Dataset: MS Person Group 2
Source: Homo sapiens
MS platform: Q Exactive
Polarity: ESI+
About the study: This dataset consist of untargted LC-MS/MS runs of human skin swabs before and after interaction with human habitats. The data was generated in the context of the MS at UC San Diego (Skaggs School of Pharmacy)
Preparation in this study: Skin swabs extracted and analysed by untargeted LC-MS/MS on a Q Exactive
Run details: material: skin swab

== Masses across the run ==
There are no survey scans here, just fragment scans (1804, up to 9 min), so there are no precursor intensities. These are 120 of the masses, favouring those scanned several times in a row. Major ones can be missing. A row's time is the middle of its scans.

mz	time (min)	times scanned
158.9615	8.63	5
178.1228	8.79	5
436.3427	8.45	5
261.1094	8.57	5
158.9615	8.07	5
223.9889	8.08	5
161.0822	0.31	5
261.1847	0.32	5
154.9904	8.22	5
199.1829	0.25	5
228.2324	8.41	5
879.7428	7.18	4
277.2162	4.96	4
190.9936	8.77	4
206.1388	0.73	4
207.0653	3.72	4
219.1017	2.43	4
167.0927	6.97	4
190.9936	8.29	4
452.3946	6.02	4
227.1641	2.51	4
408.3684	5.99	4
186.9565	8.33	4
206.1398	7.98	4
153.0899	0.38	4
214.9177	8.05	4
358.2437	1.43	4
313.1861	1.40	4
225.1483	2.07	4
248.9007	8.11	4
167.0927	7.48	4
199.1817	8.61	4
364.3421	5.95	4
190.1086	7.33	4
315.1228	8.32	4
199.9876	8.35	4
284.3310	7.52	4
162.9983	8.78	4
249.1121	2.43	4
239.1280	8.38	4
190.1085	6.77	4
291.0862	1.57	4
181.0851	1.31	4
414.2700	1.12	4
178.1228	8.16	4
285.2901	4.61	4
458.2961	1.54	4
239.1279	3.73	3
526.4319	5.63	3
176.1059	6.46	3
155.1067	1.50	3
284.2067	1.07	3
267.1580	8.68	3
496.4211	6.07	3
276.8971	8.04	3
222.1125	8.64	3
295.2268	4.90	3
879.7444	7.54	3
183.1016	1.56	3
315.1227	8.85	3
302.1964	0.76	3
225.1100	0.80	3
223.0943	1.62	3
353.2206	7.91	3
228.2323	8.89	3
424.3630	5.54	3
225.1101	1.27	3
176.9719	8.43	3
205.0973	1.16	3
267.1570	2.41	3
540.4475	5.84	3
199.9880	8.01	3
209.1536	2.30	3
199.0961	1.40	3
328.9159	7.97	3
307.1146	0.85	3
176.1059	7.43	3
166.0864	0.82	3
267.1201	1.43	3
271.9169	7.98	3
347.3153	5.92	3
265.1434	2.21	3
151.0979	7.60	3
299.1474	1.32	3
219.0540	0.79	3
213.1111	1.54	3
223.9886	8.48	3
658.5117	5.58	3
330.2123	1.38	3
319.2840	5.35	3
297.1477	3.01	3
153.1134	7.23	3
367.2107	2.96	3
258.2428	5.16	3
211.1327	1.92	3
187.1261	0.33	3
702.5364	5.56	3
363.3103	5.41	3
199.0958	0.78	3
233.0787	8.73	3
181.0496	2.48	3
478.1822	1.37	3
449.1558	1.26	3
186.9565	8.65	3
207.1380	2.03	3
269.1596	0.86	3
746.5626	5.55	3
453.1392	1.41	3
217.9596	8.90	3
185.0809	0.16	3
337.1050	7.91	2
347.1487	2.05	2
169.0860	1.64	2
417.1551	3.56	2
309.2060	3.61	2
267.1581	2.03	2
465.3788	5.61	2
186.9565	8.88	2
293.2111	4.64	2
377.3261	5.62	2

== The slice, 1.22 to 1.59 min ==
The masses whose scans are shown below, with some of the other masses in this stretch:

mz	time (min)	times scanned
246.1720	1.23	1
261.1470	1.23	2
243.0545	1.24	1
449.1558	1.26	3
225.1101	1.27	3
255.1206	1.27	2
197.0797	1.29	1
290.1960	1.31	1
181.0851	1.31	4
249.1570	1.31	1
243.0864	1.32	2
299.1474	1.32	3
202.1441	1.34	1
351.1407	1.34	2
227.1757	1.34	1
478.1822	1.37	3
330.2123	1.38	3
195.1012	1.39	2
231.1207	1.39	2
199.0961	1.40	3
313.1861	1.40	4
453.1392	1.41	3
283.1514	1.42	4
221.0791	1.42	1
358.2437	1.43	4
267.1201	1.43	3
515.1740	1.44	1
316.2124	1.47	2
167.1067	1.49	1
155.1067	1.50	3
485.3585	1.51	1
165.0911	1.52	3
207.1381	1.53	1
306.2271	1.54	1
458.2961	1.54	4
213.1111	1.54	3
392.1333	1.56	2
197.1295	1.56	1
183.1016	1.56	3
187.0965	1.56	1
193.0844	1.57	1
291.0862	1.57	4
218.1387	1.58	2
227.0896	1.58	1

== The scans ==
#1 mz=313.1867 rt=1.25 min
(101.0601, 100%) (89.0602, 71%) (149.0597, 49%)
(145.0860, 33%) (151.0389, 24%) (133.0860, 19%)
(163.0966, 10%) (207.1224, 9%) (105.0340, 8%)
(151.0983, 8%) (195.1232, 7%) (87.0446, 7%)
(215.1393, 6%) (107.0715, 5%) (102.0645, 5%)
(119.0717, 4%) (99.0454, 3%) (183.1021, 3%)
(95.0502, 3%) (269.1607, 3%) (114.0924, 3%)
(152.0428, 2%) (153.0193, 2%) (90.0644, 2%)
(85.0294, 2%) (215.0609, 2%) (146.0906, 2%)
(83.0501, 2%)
Ion C13H29O8+, likely [M+H]+ of C13H28O8; structure open. Estimated probability 0.97. Class: Glycerolipids.
Assigned peaks:
- 207.1224: C9H19O5+ loss of C4H10O3
- 195.1232: C8H19O5+ loss of C5H10O3
- 163.0966: C7H15O4+ loss of C6H14O4
- 151.0389: C8H7O3+
- 149.0597: C9H9O2+
- 145.0860: C7H13O3+
- 105.0340: C7H5O+
- 101.0601: C5H9O2+
- 89.0602: C4H9O2+
- 87.0446: C4H7O2+

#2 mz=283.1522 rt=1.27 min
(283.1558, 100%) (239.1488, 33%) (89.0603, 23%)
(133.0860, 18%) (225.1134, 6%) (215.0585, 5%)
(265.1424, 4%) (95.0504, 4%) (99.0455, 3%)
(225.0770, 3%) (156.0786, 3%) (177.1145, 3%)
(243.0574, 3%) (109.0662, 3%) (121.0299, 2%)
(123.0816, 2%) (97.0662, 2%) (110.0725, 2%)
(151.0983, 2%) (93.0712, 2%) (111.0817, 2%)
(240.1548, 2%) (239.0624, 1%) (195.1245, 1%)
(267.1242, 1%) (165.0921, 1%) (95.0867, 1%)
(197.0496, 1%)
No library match. No formula scored well. Precursor loses H2O to 265.1424. Small ions: 151.0983 C7H11N4+, 89.0603 C4H9O2+.

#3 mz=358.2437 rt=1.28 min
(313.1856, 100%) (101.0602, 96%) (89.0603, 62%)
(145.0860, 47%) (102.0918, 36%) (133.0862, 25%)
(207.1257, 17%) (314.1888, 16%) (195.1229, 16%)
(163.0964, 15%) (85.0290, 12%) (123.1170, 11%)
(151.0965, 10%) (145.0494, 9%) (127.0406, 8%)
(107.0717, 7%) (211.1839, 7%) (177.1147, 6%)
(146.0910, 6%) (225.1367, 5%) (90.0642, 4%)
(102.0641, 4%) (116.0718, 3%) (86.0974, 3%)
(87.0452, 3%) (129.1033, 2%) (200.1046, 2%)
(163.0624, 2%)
Ion formula probably C15H36NO8+. This scan alone may not settle the call. Estimated probability 0.80.
Assigned peaks:
- 313.1856: C13H29O8+ loss of C2H7N
- 195.1229: C8H19O5+ loss of C7H17NO3
- 163.0964: C7H15O4+
- 151.0965: C6H15O4+
- 145.0860: C7H13O3+
- 145.0494: C6H9O4+
- 123.1170: C9H15+
- 101.0602: C5H9O2+
- 89.0603: C4H9O2+
- 85.0290: C4H5O2+

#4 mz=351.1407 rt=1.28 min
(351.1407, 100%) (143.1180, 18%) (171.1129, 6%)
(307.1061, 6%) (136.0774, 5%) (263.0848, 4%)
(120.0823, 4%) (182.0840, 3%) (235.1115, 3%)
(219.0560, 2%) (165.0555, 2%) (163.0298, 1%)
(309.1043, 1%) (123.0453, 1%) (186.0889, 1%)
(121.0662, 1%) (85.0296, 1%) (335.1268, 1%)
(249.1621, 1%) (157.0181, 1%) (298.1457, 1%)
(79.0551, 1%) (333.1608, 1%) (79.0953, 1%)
Appears at about the same time as scan 1, and the two masses fit one molecule, C13H28O8, as [M+H]+ there and [M+K]+ here. Without that clue: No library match. No formula scored well. Small ions: 171.1129 C8H15N2O2+, 143.1180 C7H15N2O+.

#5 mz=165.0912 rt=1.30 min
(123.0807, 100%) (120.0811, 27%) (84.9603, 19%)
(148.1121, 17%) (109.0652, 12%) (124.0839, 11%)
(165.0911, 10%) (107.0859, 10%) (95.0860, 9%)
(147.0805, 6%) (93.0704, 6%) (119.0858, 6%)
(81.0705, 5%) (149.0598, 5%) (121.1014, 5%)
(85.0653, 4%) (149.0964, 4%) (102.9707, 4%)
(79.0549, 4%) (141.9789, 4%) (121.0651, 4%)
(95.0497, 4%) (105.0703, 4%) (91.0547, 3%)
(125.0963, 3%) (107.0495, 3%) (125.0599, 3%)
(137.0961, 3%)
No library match. Candidate ion formulas, none certain: C10H13O2+ 0.86. If C10H13O2+: assigned ions: 149.0598 C9H9O2+, 147.0805 C10H11O+, 123.0807 C8H11O+, 121.1014 C9H13+, 119.0858 C9H11+, 109.0652 C7H9O+, 107.0859 C8H11+, 95.0860 C7H11+, 93.0704 C7H9+, 85.0653 C5H9O+, 81.0705 C6H9+, 79.0549 C6H7+. Precursor loses C2H2O to 123.0807.

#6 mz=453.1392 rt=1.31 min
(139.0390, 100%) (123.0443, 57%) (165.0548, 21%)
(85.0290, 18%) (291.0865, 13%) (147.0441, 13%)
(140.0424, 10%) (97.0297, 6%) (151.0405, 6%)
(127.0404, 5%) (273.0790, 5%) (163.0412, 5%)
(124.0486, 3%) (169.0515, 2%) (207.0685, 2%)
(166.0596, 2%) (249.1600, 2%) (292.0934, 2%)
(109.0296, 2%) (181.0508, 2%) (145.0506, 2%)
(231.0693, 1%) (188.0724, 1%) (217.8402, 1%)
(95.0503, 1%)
[M+H]+ of C21H24O11; a weak lead is Catechin 7-O-glucopyranoside, OCC1OC(Oc2cc(O)c3c(c2)OC(c2ccc(O)c(O)c2)C(O)C3)C(O)C(O)C1O or something close to it. Estimated probability 0.50. Class: Flavonoids.
Assigned peaks:
- 291.0865: C15H15O6+ loss of C6H10O5
- 165.0548: C9H9O3+
- 147.0441: C9H7O2+
- 139.0390: C7H7O3+
- 123.0443: C7H7O2+
- 85.0290: C4H5O2+

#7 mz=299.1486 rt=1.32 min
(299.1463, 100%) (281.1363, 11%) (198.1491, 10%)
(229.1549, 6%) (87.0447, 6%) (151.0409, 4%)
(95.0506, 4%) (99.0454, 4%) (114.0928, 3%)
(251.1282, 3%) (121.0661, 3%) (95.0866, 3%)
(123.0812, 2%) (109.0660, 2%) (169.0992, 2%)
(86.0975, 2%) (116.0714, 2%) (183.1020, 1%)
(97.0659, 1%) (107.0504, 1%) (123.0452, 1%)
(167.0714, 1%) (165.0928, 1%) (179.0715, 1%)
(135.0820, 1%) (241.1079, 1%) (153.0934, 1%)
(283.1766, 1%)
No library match. No formula scored well. Small ions: 123.0812 C8H11O+, 87.0447 C4H7O2+.

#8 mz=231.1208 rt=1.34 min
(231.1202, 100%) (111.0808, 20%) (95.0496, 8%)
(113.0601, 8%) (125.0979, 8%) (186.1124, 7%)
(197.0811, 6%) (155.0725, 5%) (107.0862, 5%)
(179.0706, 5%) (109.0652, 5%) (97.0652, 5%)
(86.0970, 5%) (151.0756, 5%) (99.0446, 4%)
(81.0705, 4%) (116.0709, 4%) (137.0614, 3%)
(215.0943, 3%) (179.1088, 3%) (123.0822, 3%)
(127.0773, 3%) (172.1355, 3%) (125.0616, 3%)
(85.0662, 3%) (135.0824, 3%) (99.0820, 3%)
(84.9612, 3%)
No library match. No formula scored well. Small ions: 107.0862 C8H11+, 86.0970 C5H12N+, 81.0705 C6H9+.

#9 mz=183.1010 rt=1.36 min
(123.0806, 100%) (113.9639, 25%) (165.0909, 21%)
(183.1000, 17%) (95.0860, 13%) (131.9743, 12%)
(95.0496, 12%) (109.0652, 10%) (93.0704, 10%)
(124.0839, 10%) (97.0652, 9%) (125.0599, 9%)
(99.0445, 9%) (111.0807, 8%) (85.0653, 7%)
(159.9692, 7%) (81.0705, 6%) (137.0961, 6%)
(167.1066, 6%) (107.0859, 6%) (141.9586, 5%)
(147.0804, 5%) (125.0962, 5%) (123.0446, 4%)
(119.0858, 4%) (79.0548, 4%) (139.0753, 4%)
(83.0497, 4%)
Ion C10H15O3+, likely [M+H]+ of C10H14O3; structure open. Estimated probability 0.82.
Assigned peaks:
- 183.1000: precursor
- 165.0909: C10H13O2+ loss of H2O
- 147.0804: C10H11O+ loss of 2 H2O
- 139.0753: C8H11O2+ loss of C2H4O
- 137.0961: C9H13O+ loss of CH2O2
- 125.0962: C8H13O+ loss of C2H2O2
- 125.0599: C7H9O2+ loss of C3H6O
- 123.0806: C8H11O+ loss of C2H4O2
- 123.0446: C7H7O2+ loss of C3H8O
- 119.0858: C9H11+ loss of CH2O2 + H2O
- 111.0807: C7H11O+ loss of C3H4O2
- 109.0652: C7H9O+ loss of C3H6O2
- 107.0859: C8H11+ loss of C2H4O3
- 99.0445: C5H7O2+ loss of C5H8O
- 97.0652: C6H9O+ loss of C4H6O2
- 95.0860: C7H11+ loss of C3H4O3
- 95.0496: C6H7O+ loss of C4H8O2
- 93.0704: C7H9+ loss of C3H6O3
- 85.0653: C5H9O+ loss of C5H6O2
- 81.0705: C6H9+ loss of C4H6O3
- 79.0548: C6H7+ loss of C4H8O3

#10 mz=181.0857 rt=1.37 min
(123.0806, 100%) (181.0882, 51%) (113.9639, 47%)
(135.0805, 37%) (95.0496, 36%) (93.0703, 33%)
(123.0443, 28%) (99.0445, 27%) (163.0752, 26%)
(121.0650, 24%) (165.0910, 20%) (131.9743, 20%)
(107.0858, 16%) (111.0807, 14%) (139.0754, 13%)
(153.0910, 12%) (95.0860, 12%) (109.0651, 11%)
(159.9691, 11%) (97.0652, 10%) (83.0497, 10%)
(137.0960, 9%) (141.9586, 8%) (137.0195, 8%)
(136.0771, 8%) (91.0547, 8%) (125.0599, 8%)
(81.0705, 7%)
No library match. No formula scored well. Precursor loses H2O to 163.0752, CH2O2 to 135.0805, C2H4O2 to 121.0650, C2H2O3 to 107.0858. Small ions: 137.0960 C9H13O+, 135.0805 C9H11O+, 125.0599 C7H9O2+, 123.0806 C8H11O+, 123.0443 C7H7O2+, 121.0650 C8H9O+, 111.0807 C7H11O+, 109.0651 C7H9O+, 107.0858 C8H11+, 99.0445 C5H7O2+, 97.0652 C6H9O+, 95.0860 C7H11+, 95.0496 C6H7O+, 93.0703 C7H9+, 91.0547 C7H7+, 83.0497 C5H7O+, 81.0705 C6H9+.

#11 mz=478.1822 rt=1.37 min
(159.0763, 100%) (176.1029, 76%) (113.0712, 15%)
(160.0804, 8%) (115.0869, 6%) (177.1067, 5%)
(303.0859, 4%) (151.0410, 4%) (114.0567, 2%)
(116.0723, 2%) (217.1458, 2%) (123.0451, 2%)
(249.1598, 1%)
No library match. No formula scored well. Small ions: 159.0763 C6H11N2O3+, 115.0869 C5H11N2O+, 113.0712 C5H9N2O+.

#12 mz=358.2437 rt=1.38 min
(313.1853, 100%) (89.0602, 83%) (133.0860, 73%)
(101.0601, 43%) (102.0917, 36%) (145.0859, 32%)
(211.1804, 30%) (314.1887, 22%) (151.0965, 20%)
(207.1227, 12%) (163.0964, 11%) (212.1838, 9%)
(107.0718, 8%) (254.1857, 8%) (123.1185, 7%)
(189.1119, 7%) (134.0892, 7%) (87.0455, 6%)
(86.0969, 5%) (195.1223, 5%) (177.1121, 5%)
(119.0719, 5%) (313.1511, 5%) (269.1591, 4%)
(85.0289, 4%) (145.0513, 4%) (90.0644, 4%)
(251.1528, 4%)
Ion formula probably C15H36NO8+. This scan alone may not settle the call. Estimated probability 0.82.
Assigned peaks:
- 313.1853: C13H29O8+ loss of C2H7N
- 269.1591: C11H25O7+ loss of C4H11NO
- 195.1223: C8H19O5+ loss of C7H17NO3
- 189.1119: C9H17O4+
- 177.1121: C8H17O4+
- 163.0964: C7H15O4+
- 151.0965: C6H15O4+
- 145.0859: C7H13O3+
- 101.0601: C5H9O2+
- 89.0602: C4H9O2+
- 85.0289: C4H5O2+

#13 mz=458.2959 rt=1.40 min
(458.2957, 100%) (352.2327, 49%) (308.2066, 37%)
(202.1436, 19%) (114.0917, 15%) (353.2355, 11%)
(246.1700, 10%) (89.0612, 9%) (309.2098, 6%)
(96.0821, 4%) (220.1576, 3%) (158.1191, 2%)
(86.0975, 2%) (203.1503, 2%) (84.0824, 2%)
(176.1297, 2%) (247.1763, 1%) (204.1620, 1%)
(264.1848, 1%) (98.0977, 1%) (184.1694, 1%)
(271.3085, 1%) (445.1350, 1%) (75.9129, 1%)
Ion C20H44NO10+, likely [M+H]+ of C20H43NO10; structure open. Estimated probability 0.79.
Assigned peaks:
- 458.2957: precursor
- 352.2327: C16H34NO7+ loss of C4H10O3
- 308.2066: C14H30NO6+ loss of C6H14O4
- 246.1700: C12H24NO4+
- 202.1436: C10H20NO3+
- 114.0917: C6H12NO+
Possible structures for C20H43NO10 [M+H]+ (probability):
- OCCOCCOCCOCCN(CCOCCOCCO)CCOCCOCCO (in silico): 15%
- OCCOCCOCCOCCN(CCOCCO)CCOCCOCCOCCO (in silico): 3%
- none of these: 82%

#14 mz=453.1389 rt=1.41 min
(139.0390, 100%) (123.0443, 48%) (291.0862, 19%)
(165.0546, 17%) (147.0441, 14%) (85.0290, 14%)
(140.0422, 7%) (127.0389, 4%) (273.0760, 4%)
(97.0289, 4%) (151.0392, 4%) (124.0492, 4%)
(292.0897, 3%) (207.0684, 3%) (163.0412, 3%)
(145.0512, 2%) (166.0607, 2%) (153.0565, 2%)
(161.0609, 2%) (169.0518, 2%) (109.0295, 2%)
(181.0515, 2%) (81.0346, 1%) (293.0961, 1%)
[M+H]+ of C21H24O11; a weak lead is Catechin 7-O-glucopyranoside, OCC1OC(Oc2cc(O)c3c(c2)OC(c2ccc(O)c(O)c2)C(O)C3)C(O)C(O)C1O or something close to it. Estimated probability 0.50. Class: Flavonoids.
Assigned peaks:
- 291.0862: C15H15O6+ loss of C6H10O5
- 273.0760: C15H13O5+ loss of C6H12O6
- 165.0546: C9H9O3+
- 151.0392: C8H7O3+
- 147.0441: C9H7O2+
- 139.0390: C7H7O3+
- 127.0389: C6H7O3+
- 123.0443: C7H7O2+
- 97.0289: C5H5O2+
- 85.0290: C4H5O2+

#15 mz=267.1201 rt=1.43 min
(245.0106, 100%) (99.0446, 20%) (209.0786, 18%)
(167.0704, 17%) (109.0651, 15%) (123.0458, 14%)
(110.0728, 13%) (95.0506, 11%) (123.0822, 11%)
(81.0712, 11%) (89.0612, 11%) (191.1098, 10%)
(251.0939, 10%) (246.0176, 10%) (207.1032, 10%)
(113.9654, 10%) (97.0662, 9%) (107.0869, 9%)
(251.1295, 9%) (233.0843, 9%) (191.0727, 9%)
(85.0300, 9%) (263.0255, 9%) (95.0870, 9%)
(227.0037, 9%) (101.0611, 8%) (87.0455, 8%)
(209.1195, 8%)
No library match. No formula scored well. Small ions: 109.0651 C7H9O+, 99.0446 C5H7O2+.

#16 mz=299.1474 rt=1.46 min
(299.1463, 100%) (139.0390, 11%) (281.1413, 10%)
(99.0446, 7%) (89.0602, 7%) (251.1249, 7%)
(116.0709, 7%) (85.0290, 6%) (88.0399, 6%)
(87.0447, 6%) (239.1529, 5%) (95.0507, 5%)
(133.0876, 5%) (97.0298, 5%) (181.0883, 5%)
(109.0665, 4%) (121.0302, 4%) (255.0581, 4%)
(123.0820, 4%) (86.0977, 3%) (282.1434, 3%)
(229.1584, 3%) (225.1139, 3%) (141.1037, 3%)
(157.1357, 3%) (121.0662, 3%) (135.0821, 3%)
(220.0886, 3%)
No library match. No formula scored well. Small ions: 139.0390 C7H7O3+, 116.0709 C5H10NO2+, 99.0446 C5H7O2+, 89.0602 C4H9O2+, 88.0399 C3H6NO2+, 87.0447 C4H7O2+, 85.0290 C4H5O2+.

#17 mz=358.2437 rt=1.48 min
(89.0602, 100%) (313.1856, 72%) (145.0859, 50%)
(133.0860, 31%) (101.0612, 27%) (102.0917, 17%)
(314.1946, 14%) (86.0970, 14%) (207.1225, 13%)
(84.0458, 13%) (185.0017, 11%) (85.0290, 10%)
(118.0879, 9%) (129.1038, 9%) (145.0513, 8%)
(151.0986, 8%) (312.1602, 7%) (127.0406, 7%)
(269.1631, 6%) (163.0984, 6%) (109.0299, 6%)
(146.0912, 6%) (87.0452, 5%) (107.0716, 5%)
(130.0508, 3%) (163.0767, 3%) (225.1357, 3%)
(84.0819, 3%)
Ion C15H36NO8+, likely [M+NH4]+ of C15H32O8; structure open. This scan alone may not settle the call. Estimated probability 0.76.
Assigned peaks:
- 313.1856: C13H29O8+ loss of C2H7N
- 145.0859: C7H13O3+
- 89.0602: C4H9O2+
- 85.0290: C4H5O2+

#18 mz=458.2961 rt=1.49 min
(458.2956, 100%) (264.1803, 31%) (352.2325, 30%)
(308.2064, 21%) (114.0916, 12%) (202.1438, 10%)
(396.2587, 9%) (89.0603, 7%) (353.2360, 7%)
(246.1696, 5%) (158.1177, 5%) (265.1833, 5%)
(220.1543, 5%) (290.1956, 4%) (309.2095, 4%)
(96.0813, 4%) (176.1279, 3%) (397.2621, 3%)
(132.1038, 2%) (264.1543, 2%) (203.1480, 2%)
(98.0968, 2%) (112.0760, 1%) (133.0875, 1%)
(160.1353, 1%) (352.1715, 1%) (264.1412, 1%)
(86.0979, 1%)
Ion C20H44NO10+, likely [M+H]+ of C20H43NO10; structure open. Estimated probability 0.80.
Assigned peaks:
- 458.2956: precursor
- 396.2587: C18H38NO8+ loss of C2H6O2
- 352.2325: C16H34NO7+ loss of C4H10O3
- 308.2064: C14H30NO6+ loss of C6H14O4
- 264.1803: C12H26NO5+ loss of C8H18O5
- 246.1696: C12H24NO4+
- 220.1543: C10H22NO4+
- 202.1438: C10H20NO3+
- 176.1279: C8H18NO3+
- 158.1177: C8H16NO2+
- 114.0916: C6H12NO+
- 112.0760: C6H10NO+
- 98.0968: C6H12N+
- 96.0813: C6H10N+
- 89.0603: C4H9O2+
Possible structures for C20H43NO10 [M+H]+ (probability):
- OCCOCCOCCOCCN(CCOCCOCCO)CCOCCOCCO (in silico): 15%
- OCCOCCOCCOCCN(CCOCCO)CCOCCOCCOCCO (in silico): 3%
- none of these: 82%

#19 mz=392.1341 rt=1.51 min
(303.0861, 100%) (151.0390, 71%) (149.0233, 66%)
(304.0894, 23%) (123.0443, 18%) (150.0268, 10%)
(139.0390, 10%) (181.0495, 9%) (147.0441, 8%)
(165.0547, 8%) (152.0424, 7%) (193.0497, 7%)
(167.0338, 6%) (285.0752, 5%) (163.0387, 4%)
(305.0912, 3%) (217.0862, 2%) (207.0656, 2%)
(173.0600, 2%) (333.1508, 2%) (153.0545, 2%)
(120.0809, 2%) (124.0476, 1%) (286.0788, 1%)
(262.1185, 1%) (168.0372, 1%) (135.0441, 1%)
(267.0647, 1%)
Ion C19H22NO8+, likely [M+NH4]+ of C19H18O8; structure open. Estimated probability 0.89.
Assigned peaks:
- 303.0861: C16H15O6+ loss of C3H7NO2
- 285.0752: C16H13O5+ loss of C3H9NO3
- 193.0497: C10H9O4+ loss of C9H13NO4
- 181.0495: C9H9O4+
- 167.0338: C8H7O4+
- 165.0547: C9H9O3+
- 163.0387: C9H7O3+
- 151.0390: C8H7O3+
- 149.0233: C8H5O3+
- 147.0441: C9H7O2+
- 139.0390: C7H7O3+
- 123.0443: C7H7O2+

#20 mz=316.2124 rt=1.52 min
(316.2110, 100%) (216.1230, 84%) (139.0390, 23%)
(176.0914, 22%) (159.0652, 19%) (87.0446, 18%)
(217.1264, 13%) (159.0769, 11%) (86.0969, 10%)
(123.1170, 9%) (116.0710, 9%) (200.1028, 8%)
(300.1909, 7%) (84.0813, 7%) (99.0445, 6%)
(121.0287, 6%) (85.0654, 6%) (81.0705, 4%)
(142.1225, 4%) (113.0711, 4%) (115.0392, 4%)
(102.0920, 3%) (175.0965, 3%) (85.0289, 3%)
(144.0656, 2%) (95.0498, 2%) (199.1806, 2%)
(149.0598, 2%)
Ion formula probably C16H30NO5+. Estimated probability 0.71.
Assigned peaks:
- 316.2110: precursor
- 216.1230: C10H18NO4+ loss of C6H12O
- 176.0914: C7H14NO4+ loss of C9H16O
- 159.0652: C7H11O4+ loss of C9H19NO
- 142.1225: C8H16NO+ loss of C8H14O4
- 139.0390: C7H7O3+
- 123.1170: C9H15+ loss of C7H15NO5
- 121.0287: C7H5O2+
- 116.0710: C5H10NO2+
- 115.0392: C5H7O3+
- 102.0920: C5H12NO+
- 99.0445: C5H7O2+
- 87.0446: C4H7O2+
- 86.0969: C5H12N+
- 85.0654: C5H9O+
- 84.0813: C5H10N+
- 81.0705: C6H9+
Possible structures for C16H29NO5 [M+H]+ (probability):
- COC(=O)CCC(=O)OCCN1C(C)(C)CC(O)CC1(C)C: 42%
- none of these: 58%

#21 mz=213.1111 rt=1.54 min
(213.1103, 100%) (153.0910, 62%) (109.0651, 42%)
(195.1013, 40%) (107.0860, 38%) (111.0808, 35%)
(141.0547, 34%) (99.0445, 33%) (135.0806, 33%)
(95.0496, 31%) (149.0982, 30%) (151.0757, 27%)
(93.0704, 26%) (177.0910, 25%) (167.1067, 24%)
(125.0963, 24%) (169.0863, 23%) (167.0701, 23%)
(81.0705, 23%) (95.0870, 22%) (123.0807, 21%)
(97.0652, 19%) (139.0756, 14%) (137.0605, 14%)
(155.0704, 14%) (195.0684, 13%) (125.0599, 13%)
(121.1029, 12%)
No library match. No formula scored well. Precursor loses H2O to 195.1013, 2 H2O to 177.0910, CH2O2 to 167.1067, C2H4O2 to 153.0910. Small ions: 155.0704 C8H11O3+, 151.0757 C9H11O2+, 141.0547 C7H9O3+, 137.0605 C8H9O2+, 135.0806 C9H11O+, 125.0963 C8H13O+, 125.0599 C7H9O2+, 123.0807 C8H11O+, 111.0808 C7H11O+, 109.0651 C7H9O+, 107.0860 C8H11+, 99.0445 C5H7O2+, 97.0652 C6H9O+, 95.0496 C6H7O+, 93.0704 C7H9+, 81.0705 C6H9+.

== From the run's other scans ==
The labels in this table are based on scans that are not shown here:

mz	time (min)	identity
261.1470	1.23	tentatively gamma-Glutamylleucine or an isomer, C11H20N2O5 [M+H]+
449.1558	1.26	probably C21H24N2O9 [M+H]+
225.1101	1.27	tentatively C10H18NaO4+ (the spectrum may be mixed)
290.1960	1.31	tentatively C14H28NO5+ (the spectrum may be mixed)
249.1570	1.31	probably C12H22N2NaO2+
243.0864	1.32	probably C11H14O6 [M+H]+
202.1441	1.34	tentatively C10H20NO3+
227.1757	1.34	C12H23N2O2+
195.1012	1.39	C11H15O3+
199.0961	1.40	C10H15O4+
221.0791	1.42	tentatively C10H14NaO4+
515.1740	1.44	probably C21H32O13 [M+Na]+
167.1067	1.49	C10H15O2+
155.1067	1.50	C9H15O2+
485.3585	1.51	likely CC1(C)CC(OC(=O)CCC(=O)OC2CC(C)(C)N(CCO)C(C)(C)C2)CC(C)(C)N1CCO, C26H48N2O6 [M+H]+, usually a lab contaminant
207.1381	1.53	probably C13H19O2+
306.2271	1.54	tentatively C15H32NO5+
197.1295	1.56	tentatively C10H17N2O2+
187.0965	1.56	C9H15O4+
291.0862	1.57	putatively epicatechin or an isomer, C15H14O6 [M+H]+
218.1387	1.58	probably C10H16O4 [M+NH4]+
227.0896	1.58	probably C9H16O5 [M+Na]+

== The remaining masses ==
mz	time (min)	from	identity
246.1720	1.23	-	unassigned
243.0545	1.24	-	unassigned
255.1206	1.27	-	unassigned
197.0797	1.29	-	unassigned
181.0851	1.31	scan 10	unassigned
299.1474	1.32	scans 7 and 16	unassigned
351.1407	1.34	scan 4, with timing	probably [M+K]+ of the molecule that gives 313.1861 (C13H28O8)
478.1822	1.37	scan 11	unassigned
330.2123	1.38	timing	probably [M+NH4]+ of the molecule that gives 313.1861 (C13H28O8)
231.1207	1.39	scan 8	unassigned
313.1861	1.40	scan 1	probably C13H28O8 [M+H]+
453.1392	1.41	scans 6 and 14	tentatively Catechin 7-O-glucopyranoside or an isomer, C21H24O11 [M+H]+
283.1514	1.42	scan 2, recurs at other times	unassigned (perhaps background, or a peak's tail)
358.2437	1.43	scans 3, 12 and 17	probably C15H32O8 [M+NH4]+
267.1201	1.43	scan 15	unassigned
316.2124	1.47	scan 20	tentatively C16H30NO5+
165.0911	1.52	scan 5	unassigned
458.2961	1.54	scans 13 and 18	probably C20H43NO10 [M+H]+, in a PEG-type series, so probably a contaminant
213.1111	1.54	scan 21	unassigned
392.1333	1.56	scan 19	probably C19H18O8 [M+NH4]+
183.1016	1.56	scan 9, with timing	probably [M+H-H2O]+ of the molecule that gives 218.1387 (C10H16O4)
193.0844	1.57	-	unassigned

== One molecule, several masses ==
- At 1.40 min, 3 masses probably come from one molecule, C13H28O8: 313.1861 [M+H]+, 330.2123 [M+NH4]+ and 351.1407 [M+K]+.
- At 1.58 min, 2 masses probably come from one molecule, C10H16O4: 218.1387 [M+NH4]+ and 183.1016 [M+H-H2O]+.